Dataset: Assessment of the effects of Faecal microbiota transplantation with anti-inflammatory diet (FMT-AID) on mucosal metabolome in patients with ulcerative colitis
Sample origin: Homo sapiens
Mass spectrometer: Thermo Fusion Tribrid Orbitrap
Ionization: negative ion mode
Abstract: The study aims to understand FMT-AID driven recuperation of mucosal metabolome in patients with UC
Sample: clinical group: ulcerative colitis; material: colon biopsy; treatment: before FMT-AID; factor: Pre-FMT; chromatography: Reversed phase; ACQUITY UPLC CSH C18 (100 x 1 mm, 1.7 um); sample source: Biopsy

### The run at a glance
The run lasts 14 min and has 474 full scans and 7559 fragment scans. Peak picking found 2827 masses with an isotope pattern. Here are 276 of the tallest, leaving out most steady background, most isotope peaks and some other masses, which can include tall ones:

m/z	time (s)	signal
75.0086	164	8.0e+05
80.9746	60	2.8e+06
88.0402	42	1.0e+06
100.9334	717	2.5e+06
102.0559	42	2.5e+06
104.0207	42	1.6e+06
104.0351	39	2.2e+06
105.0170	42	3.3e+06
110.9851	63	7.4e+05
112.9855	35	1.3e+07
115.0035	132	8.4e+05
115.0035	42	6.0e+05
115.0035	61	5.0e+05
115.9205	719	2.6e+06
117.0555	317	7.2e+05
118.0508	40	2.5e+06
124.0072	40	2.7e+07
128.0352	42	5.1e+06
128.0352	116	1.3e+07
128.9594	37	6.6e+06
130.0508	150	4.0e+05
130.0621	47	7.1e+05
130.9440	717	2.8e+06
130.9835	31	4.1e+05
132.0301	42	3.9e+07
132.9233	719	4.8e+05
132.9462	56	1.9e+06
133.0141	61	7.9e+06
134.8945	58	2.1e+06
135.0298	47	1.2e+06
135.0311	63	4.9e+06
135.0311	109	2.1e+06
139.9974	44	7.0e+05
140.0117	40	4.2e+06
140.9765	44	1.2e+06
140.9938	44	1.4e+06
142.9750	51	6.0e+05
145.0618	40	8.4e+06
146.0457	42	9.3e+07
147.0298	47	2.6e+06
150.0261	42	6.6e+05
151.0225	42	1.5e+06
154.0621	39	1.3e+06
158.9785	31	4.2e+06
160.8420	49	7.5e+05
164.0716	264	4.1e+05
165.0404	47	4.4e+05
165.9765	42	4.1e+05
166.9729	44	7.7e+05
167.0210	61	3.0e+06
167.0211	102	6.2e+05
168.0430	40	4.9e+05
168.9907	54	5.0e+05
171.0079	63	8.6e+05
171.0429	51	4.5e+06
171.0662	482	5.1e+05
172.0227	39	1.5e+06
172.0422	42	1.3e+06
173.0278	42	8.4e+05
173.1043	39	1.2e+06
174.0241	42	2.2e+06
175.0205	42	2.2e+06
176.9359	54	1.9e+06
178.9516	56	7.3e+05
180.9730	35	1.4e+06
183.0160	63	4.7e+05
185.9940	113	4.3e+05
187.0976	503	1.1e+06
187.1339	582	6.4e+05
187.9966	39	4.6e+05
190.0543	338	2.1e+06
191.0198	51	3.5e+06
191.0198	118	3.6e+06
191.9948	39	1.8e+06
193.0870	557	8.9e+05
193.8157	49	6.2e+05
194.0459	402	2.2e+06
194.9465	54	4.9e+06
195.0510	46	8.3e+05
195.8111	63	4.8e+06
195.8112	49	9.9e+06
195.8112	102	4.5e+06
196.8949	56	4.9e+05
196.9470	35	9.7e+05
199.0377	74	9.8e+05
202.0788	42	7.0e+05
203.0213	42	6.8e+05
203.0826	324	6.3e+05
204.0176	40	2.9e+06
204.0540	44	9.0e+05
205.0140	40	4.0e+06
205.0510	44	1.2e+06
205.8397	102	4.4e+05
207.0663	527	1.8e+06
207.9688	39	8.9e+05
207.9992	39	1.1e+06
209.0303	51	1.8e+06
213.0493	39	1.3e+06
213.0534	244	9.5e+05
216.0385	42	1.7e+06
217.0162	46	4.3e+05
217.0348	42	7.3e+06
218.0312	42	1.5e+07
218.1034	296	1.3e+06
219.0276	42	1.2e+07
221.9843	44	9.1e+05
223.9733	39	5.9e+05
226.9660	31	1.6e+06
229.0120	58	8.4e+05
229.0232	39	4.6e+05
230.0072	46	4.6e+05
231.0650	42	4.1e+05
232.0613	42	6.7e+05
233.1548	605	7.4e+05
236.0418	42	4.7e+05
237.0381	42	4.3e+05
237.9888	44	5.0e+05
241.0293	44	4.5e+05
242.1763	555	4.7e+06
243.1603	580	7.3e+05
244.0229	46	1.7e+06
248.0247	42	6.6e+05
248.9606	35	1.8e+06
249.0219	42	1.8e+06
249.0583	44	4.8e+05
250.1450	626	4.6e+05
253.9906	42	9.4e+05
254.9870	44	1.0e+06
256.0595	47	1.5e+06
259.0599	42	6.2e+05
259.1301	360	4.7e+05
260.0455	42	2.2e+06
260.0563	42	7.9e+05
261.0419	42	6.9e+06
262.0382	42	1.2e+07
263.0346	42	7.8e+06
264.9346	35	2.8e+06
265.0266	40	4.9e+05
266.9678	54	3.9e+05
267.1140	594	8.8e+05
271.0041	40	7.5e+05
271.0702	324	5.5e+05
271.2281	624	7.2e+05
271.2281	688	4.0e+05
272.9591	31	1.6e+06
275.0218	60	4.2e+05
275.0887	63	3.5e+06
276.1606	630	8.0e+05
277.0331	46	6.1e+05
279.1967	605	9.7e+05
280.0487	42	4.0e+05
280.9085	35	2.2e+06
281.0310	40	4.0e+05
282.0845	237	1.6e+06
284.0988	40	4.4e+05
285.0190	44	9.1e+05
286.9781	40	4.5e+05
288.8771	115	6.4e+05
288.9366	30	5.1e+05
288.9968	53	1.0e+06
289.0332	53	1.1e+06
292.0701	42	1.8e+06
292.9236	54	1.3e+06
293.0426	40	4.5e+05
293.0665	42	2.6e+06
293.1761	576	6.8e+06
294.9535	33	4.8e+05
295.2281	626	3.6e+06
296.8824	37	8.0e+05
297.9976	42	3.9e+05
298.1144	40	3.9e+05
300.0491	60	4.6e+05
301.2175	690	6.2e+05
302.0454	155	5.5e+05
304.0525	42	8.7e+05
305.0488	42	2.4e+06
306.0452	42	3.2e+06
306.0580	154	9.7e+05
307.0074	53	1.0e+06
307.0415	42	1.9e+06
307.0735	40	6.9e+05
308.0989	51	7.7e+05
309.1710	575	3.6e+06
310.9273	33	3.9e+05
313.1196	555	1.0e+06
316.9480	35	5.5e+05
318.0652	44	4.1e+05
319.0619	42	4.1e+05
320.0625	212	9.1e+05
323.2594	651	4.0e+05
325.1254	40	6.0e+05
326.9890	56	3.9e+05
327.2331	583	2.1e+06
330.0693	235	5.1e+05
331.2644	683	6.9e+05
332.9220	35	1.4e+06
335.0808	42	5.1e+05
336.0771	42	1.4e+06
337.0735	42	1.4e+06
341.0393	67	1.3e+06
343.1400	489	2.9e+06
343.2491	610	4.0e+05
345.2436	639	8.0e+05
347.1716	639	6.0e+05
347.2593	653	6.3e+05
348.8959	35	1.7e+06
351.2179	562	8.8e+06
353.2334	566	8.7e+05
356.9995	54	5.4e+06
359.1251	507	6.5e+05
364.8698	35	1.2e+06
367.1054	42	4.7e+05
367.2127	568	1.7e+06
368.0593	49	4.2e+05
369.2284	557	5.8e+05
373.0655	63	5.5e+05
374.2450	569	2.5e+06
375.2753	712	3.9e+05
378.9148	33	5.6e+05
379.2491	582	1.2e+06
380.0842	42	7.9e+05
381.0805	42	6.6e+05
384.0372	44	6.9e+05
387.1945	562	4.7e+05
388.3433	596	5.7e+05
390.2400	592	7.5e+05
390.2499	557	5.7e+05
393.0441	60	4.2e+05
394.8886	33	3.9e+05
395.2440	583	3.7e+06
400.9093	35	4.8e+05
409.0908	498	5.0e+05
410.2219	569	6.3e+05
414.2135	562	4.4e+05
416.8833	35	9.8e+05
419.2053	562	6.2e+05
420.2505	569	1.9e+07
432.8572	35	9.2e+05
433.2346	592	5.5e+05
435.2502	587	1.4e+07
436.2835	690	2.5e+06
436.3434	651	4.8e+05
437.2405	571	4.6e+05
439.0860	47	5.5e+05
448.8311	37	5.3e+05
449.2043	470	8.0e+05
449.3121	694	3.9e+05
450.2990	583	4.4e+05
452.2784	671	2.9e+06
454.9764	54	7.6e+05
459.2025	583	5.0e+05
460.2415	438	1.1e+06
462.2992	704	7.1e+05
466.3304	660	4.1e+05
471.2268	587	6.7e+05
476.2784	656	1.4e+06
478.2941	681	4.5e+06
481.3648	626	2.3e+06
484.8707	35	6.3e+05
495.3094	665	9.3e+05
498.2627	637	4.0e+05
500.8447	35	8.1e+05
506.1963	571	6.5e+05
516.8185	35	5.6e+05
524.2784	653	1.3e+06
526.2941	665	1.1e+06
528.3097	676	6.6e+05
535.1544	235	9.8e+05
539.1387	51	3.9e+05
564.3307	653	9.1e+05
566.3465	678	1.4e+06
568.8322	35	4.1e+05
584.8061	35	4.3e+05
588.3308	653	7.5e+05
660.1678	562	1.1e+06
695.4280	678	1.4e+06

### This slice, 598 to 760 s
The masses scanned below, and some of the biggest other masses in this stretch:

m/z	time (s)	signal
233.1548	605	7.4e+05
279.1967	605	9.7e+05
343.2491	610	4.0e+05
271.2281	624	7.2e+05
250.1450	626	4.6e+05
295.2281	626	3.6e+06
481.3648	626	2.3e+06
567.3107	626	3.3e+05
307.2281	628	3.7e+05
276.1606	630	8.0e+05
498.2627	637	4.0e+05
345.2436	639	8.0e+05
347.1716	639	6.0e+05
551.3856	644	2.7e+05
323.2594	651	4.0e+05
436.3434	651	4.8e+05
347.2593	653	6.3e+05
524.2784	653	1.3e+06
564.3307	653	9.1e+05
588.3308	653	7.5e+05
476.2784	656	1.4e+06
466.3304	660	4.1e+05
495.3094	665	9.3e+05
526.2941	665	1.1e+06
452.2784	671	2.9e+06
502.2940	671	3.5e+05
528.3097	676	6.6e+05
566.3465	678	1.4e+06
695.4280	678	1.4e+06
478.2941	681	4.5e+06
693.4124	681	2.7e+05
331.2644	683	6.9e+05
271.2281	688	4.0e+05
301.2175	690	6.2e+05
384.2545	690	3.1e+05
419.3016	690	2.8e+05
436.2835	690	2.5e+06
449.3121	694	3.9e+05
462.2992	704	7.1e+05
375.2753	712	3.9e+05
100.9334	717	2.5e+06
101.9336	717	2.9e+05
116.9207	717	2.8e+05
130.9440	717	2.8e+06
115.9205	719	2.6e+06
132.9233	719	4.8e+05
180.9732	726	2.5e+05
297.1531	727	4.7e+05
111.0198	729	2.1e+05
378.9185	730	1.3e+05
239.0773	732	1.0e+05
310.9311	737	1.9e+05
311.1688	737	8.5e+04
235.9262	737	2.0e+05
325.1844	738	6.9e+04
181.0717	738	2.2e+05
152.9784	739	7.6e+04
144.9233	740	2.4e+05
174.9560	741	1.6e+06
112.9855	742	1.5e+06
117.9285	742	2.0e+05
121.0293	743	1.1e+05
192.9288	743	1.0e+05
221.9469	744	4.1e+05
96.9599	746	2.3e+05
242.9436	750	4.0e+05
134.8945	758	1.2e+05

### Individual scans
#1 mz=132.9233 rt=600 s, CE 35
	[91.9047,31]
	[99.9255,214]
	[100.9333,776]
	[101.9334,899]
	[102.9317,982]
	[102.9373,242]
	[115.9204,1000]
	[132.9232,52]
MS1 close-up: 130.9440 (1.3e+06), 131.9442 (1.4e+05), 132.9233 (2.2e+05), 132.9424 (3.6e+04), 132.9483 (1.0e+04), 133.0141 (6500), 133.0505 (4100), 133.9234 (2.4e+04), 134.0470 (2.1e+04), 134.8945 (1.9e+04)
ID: Reads as inorganic or metal-containing ion.

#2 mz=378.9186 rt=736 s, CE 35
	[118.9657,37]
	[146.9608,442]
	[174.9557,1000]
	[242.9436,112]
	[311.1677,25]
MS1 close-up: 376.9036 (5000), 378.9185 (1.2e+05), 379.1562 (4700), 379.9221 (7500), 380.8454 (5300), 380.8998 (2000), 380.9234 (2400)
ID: Reads as inorganic or metal-containing ion.

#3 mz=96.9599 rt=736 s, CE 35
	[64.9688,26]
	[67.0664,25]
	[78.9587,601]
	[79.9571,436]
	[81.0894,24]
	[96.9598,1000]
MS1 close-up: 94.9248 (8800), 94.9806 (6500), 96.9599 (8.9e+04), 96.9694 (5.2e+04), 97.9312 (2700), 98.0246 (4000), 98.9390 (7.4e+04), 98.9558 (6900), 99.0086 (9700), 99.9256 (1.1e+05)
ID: Composition HO4S-; not identified further. Possibly formed in the source.

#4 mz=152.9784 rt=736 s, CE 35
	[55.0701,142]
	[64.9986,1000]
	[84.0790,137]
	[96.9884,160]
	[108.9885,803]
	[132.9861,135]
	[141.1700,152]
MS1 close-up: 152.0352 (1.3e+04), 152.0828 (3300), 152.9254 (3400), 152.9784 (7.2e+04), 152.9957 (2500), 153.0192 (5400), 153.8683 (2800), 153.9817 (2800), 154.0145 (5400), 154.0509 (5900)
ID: Reads as inorganic or metal-containing ion. A better scan would help confirm this.

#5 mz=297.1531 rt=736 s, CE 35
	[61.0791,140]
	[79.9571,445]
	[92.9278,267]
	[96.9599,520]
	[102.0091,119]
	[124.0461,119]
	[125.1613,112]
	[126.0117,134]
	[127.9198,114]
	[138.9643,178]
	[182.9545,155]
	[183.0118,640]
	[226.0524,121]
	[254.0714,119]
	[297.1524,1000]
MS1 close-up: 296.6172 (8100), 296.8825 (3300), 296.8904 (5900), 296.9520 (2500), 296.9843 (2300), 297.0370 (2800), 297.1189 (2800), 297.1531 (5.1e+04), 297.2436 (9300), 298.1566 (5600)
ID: Composition C16H25O3S-; not identified further. A better scan would help confirm this.

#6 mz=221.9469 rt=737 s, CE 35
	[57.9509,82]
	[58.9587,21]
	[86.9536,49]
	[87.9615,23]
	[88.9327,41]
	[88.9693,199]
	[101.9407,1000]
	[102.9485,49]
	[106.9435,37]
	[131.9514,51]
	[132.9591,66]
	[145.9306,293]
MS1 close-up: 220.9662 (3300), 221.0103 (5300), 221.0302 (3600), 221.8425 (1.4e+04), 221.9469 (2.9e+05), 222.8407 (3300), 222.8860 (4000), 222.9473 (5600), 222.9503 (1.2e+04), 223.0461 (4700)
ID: Reads as inorganic or metal-containing ion.

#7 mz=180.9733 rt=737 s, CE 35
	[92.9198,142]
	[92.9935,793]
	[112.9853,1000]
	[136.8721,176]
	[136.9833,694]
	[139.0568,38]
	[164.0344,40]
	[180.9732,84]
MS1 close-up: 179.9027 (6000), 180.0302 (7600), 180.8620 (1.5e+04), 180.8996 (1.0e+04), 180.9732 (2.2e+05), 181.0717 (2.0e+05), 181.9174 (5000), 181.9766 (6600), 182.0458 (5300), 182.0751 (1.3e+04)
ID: Reads as inorganic or metal-containing ion. The spectrum may be mixed.

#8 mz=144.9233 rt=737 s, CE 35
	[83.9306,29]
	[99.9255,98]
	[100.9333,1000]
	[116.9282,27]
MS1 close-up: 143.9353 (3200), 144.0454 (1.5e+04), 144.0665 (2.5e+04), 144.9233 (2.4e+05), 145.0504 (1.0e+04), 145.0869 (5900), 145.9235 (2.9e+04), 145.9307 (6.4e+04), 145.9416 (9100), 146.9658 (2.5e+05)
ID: Reads as inorganic or metal-containing ion.

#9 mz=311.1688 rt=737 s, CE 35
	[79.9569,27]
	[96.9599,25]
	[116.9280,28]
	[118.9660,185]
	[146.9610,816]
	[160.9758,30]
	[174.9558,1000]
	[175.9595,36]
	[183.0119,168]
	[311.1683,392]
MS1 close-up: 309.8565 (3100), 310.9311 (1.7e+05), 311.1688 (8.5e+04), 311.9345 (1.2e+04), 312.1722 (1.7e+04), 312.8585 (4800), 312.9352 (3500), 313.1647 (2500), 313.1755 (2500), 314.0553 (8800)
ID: Ion formula probably C17H27O3S-. This spectrum alone may not be enough to confirm it. Much of the strong signal is not assigned to this ion. The spectrum may be mixed.

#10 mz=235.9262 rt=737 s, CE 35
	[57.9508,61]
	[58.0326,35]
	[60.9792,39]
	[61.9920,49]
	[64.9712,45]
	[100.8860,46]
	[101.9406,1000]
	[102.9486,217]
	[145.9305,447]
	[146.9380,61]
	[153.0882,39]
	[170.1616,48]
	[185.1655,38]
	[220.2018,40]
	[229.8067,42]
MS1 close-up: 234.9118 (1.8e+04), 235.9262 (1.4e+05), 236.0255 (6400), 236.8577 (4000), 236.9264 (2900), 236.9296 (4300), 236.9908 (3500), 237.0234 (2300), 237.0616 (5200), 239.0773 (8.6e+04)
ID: Reads as inorganic or metal-containing ion.

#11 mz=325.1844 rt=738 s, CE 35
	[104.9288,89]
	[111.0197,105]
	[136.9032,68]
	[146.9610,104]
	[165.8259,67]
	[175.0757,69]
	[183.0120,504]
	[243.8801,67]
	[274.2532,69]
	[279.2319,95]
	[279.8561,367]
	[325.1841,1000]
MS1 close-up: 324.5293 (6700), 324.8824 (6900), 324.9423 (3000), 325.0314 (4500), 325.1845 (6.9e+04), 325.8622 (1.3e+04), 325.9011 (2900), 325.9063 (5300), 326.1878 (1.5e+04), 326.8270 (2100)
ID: Composition C18H29O3S-; not identified further. A better scan would help confirm this.

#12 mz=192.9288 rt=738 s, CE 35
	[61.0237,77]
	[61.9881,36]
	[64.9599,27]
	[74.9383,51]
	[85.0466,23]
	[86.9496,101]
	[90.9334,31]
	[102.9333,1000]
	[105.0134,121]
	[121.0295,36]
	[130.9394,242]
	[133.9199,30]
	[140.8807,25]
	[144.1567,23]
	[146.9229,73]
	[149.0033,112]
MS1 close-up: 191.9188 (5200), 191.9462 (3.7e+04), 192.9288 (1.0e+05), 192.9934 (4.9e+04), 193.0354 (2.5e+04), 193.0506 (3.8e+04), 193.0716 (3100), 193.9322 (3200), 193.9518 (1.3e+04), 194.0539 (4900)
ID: Reads as inorganic or metal-containing ion. The spectrum may be mixed.

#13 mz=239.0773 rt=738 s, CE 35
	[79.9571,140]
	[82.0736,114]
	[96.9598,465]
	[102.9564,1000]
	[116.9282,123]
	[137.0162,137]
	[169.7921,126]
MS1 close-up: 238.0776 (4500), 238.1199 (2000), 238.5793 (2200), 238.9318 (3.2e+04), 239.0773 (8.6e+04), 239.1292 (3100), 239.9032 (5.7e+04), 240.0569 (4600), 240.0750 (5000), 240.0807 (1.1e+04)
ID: Composition C8H15O8-; not identified further. A better scan would help confirm this. Much of the strong signal is not assigned to this ion.

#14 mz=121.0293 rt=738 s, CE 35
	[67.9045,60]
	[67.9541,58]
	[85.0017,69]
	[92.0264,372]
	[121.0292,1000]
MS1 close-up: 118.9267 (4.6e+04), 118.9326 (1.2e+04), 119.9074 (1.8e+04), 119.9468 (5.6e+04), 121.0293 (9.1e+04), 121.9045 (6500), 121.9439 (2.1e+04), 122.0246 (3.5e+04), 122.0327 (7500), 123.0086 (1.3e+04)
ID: Ion formula probably C7H5O2-.
Peak formulas, by exact mass:
  121.0292 C7H5O2- (precursor)
  92.0264 C6H4O-•
Structure candidates for C7H6O2 [M-H]-, most likely first:
  4-hydroxybenzaldehyde, O=Cc1ccc(O)cc1 (0.27)
  other (0.73)

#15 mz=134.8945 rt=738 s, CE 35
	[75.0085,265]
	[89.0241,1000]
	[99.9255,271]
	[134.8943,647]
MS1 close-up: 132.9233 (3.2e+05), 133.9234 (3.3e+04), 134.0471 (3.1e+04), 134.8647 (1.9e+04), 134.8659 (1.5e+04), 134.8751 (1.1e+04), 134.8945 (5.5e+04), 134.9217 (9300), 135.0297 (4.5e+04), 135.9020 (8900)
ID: Reads as inorganic or metal-containing ion. A better scan would help confirm this. The spectrum may be mixed.

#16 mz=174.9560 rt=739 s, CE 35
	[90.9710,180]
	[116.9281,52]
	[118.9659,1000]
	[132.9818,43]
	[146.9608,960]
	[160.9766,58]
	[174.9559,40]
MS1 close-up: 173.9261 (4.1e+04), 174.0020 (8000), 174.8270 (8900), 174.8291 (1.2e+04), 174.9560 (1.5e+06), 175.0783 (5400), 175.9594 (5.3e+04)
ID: Likely calcium adduct ion: CaC3H3O6-.

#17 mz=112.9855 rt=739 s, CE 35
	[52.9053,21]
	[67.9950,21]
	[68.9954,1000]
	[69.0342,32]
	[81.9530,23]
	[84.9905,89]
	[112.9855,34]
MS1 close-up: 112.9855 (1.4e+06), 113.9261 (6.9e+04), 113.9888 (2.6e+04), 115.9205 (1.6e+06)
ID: Likely Trifluoroacetic acid, O=C(O)C(F)(F)F (C2HF3O2, [M-H]-). Likely class: Carboxylic acids and derivatives.
Peak formulas, by exact mass:
  112.9855 C2F3O2- (precursor)
  84.9905 CF3O- (loss of CO)
  68.9954 CF3- (loss of CO2)
Structure candidates for C2HF3O2 [M-H]-, most likely first:
  Trifluoroacetic acid, O=C(O)C(F)(F)F (0.81)
  other (0.19)

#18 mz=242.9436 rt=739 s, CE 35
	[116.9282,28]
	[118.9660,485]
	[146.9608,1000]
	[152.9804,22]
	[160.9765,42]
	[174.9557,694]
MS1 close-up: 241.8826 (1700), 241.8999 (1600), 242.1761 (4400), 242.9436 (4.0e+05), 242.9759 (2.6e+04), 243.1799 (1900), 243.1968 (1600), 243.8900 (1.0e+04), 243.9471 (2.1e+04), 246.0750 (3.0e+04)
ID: Reads as inorganic or metal-containing ion.

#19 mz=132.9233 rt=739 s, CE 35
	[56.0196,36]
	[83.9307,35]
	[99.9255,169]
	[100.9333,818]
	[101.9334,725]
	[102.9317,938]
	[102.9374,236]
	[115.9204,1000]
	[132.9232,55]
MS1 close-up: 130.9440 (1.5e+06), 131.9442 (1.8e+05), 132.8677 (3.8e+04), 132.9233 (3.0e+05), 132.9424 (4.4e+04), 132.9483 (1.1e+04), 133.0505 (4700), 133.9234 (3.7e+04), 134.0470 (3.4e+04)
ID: Reads as inorganic or metal-containing ion.

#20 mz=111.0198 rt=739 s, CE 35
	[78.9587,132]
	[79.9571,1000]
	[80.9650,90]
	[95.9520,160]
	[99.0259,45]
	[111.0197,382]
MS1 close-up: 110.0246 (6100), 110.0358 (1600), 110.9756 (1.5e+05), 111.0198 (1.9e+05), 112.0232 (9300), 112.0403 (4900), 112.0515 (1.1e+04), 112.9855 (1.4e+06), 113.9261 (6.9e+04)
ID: Reads as inorganic or metal-containing ion.

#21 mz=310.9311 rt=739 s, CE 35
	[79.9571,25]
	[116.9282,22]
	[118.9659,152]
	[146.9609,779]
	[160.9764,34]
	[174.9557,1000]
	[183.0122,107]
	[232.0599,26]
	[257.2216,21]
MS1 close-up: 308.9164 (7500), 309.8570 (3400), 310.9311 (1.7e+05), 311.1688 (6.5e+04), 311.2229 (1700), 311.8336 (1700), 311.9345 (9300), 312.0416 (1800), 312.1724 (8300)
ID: Reads as inorganic or metal-containing ion.

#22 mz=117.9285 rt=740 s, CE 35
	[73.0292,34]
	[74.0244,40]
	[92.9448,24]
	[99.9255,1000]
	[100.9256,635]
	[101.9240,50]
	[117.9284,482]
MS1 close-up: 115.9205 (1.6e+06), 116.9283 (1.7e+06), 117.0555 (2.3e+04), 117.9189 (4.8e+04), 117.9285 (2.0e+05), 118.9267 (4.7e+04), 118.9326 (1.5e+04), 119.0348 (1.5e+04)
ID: Reads as inorganic or metal-containing ion.

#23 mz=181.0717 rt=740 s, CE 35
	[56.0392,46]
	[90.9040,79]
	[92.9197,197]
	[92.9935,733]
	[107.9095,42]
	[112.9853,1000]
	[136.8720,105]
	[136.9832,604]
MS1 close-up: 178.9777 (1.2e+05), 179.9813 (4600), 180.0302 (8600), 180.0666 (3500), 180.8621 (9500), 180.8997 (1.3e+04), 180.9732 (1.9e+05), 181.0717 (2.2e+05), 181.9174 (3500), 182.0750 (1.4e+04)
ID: Ion formula probably C6H13O6-. Much of the strong signal is not assigned to this ion. The spectrum may be mixed.

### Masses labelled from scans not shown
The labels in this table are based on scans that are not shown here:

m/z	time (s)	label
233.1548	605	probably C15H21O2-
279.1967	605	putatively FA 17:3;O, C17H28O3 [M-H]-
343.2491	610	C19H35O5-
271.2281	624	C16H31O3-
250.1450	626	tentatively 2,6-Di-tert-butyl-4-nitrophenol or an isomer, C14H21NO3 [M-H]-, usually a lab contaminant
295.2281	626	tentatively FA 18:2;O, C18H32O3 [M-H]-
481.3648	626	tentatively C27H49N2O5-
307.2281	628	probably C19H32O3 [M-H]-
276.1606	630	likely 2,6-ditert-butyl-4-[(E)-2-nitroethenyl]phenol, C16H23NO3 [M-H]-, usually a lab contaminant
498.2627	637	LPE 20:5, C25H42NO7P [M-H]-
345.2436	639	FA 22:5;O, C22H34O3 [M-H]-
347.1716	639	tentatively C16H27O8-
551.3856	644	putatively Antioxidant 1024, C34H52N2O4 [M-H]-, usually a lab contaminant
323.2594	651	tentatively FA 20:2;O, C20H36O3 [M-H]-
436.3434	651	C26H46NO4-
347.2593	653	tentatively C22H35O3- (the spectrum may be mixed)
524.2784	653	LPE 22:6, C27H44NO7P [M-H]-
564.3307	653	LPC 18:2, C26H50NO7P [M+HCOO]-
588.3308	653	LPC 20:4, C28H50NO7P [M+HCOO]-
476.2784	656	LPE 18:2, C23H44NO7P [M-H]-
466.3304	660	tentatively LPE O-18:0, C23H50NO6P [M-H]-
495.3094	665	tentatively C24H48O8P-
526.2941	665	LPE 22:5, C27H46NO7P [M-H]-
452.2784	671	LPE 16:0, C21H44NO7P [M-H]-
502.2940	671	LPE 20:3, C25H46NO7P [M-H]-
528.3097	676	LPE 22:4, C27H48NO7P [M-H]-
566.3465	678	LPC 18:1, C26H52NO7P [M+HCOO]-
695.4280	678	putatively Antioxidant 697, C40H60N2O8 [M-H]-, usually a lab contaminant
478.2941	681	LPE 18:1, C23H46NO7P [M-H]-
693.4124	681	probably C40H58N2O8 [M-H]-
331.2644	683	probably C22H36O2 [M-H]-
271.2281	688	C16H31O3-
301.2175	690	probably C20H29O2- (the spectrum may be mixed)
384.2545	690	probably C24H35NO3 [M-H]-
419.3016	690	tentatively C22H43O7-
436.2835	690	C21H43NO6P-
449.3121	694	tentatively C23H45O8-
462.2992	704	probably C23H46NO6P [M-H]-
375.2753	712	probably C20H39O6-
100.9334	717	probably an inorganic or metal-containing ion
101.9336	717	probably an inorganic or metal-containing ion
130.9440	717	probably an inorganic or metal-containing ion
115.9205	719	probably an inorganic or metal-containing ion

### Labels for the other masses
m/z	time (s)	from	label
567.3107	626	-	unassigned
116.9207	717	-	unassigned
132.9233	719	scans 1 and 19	probably an inorganic or metal-containing ion
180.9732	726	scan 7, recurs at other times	probably an inorganic or metal-containing ion (perhaps background, or a peak's tail)
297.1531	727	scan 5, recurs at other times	probably C16H25O3S- (perhaps background, or a peak's tail)
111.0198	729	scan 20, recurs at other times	probably an inorganic or metal-containing ion (perhaps background, or a peak's tail)
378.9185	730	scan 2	probably an inorganic or metal-containing ion
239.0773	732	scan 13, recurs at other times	probably C8H15O8- (the spectrum may be mixed) (perhaps background, or a peak's tail)
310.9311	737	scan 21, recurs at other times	probably an inorganic or metal-containing ion (perhaps background, or a peak's tail)
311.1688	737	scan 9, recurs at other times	tentatively C17H27O3S- (the spectrum may be mixed) (perhaps background, or a peak's tail)
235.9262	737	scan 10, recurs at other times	probably an inorganic or metal-containing ion (perhaps background, or a peak's tail)
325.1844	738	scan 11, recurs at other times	probably C18H29O3S- (perhaps background, or a peak's tail)
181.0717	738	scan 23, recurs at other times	tentatively C6H13O6- (the spectrum may be mixed) (perhaps background, or a peak's tail)
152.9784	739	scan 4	probably an inorganic or metal-containing ion
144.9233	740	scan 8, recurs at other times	probably an inorganic or metal-containing ion (perhaps background, or a peak's tail)
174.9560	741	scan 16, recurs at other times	probably a calcium adduct ion (perhaps background, or a peak's tail)
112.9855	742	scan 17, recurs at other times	likely Trifluoroacetic acid, C2HF3O2 [M-H]-, usually a lab contaminant (perhaps background, or a peak's tail)
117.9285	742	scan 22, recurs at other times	probably an inorganic or metal-containing ion (perhaps background, or a peak's tail)
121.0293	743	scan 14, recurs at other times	tentatively C7H5O2- (perhaps background, or a peak's tail)
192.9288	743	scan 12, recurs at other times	probably an inorganic or metal-containing ion (perhaps background, or a peak's tail)
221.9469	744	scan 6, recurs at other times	probably an inorganic or metal-containing ion (perhaps background, or a peak's tail)
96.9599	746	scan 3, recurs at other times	probably HO4S- (perhaps background, or a peak's tail)
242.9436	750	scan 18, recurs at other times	probably an inorganic or metal-containing ion (perhaps background, or a peak's tail)
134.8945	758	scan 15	probably an inorganic or metal-containing ion